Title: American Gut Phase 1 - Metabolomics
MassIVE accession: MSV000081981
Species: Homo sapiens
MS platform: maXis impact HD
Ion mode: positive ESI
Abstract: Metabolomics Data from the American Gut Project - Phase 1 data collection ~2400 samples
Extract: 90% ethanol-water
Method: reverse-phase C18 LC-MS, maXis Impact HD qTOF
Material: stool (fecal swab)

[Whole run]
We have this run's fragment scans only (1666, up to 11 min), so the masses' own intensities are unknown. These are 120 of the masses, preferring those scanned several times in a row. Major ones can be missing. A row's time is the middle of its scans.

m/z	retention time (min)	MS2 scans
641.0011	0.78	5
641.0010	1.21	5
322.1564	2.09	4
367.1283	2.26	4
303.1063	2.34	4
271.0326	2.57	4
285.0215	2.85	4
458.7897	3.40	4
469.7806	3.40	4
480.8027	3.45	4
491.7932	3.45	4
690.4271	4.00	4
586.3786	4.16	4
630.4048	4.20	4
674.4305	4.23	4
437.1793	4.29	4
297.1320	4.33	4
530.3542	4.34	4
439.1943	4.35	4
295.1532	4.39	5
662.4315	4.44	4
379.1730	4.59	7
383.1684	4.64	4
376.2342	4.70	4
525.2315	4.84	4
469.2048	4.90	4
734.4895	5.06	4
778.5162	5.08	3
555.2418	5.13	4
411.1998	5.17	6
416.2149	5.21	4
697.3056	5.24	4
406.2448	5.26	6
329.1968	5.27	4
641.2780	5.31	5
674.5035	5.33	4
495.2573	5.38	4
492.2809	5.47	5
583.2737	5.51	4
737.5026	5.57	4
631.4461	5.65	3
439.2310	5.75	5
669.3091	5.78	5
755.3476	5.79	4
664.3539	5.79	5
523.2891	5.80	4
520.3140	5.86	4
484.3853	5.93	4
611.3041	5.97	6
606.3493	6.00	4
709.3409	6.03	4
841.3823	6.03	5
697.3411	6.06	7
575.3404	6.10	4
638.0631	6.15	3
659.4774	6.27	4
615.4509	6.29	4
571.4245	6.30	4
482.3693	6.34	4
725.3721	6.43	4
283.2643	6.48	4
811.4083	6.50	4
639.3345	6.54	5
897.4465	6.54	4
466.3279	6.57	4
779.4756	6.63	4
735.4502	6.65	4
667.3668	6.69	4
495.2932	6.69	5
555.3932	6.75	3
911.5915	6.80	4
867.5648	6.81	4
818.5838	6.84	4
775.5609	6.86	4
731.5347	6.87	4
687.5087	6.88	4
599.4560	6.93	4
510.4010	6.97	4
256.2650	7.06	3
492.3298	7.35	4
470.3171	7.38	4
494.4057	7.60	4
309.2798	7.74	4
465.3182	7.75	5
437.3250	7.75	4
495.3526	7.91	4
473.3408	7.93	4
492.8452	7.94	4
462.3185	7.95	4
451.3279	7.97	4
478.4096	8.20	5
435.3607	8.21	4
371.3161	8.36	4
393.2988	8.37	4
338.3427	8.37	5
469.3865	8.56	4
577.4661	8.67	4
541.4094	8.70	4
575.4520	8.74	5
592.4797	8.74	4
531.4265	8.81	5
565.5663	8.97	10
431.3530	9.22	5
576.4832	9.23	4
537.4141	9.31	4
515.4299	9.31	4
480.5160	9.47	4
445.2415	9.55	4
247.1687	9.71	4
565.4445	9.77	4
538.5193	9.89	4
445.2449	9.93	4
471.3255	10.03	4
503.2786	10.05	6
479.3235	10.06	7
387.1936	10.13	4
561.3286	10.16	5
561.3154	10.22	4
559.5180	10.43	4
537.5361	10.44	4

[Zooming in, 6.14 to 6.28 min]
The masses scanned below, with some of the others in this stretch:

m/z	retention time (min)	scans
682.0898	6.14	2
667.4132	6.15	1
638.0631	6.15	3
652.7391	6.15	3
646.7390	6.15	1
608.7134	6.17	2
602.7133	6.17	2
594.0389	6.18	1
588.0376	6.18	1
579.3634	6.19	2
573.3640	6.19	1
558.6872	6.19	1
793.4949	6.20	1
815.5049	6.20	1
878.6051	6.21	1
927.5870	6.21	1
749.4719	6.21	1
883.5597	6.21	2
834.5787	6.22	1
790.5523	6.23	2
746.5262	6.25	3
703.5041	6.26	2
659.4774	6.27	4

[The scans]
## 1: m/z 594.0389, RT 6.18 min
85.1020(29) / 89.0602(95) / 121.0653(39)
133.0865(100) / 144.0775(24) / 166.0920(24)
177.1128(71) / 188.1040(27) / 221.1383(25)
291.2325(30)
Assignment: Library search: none. No confident formula. Low-mass fragments fit 121.0653 C8H9O+, 89.0602 C4H9O2+, 85.1020 C6H13+.

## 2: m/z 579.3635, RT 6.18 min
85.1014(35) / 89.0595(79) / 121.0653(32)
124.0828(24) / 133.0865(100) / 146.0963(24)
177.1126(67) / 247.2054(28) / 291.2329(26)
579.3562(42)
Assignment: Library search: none. No confident formula. Low-mass fragments fit 146.0963 C10H12N+, 121.0653 C8H9O+, 89.0595 C4H9O2+, 85.1014 C6H13+.

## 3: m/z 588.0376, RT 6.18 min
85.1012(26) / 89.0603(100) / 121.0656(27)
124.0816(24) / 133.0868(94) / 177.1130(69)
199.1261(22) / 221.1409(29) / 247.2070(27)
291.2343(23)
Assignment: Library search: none. No confident formula. Low-mass fragments fit 89.0603 C4H9O2+, 85.1012 C6H13+.

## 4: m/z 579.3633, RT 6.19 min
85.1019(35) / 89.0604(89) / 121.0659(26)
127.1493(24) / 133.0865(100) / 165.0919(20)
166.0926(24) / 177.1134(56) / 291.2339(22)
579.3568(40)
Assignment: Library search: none. No confident formula. Low-mass fragments fit 89.0604 C4H9O2+, 85.1019 C6H13+.

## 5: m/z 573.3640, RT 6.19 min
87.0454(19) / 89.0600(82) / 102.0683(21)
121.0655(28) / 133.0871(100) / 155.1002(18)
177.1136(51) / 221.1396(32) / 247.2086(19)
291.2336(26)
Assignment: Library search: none. No confident formula. Low-mass fragments fit 121.0655 C8H9O+, 89.0600 C4H9O2+.

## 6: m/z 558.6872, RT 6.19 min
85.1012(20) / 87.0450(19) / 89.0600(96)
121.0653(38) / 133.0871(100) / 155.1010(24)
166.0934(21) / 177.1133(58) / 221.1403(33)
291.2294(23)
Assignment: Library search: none. No confident formula. Low-mass fragments fit 121.0653 C8H9O+, 89.0600 C4H9O2+, 85.1012 C6H13+.

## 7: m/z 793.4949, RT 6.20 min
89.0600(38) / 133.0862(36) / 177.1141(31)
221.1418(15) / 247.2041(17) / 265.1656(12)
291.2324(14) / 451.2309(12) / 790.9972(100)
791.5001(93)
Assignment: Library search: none. No confident formula. Low-mass fragments fit 89.0600 C4H9O2+.

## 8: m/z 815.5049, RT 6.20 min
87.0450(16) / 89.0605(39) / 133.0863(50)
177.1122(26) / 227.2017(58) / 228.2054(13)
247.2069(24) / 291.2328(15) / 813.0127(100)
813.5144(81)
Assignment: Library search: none. No confident formula. Low-mass fragments fit 89.0605 C4H9O2+.

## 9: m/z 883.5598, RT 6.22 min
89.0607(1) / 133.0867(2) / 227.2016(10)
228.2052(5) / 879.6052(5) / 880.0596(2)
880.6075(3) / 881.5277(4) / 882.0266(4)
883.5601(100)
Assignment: Best ion formula, uncertain: C42H84NaO17+. This ion alone may not settle the call.

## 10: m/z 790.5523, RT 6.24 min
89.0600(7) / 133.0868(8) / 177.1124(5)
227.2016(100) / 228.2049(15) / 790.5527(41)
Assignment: Best ion formula, uncertain: C38H80NO15+. The call may need more than this one scan.

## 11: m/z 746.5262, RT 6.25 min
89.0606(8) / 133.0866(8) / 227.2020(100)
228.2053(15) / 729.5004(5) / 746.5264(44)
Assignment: Best ion formula, uncertain: C36H76NO14+. A better scan would help confirm this.

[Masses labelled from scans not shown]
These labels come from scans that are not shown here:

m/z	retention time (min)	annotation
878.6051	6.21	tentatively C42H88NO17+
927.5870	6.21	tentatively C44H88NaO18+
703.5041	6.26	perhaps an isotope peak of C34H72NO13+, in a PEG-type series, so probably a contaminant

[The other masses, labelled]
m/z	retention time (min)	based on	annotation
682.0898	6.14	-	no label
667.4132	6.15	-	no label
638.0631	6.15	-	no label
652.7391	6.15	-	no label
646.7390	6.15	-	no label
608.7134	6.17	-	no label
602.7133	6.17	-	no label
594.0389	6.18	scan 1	no label
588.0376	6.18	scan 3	no label
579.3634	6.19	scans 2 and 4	no label
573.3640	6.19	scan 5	no label
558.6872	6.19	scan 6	no label
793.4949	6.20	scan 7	no label
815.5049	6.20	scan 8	no label
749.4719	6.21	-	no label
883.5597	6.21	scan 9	tentatively C42H84NaO17+
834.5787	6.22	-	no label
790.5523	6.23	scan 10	tentatively C38H80NO15+
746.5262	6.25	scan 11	tentatively C36H76NO14+
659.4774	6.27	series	likely an ethoxylated polymer, one of a series with steps of C2H4O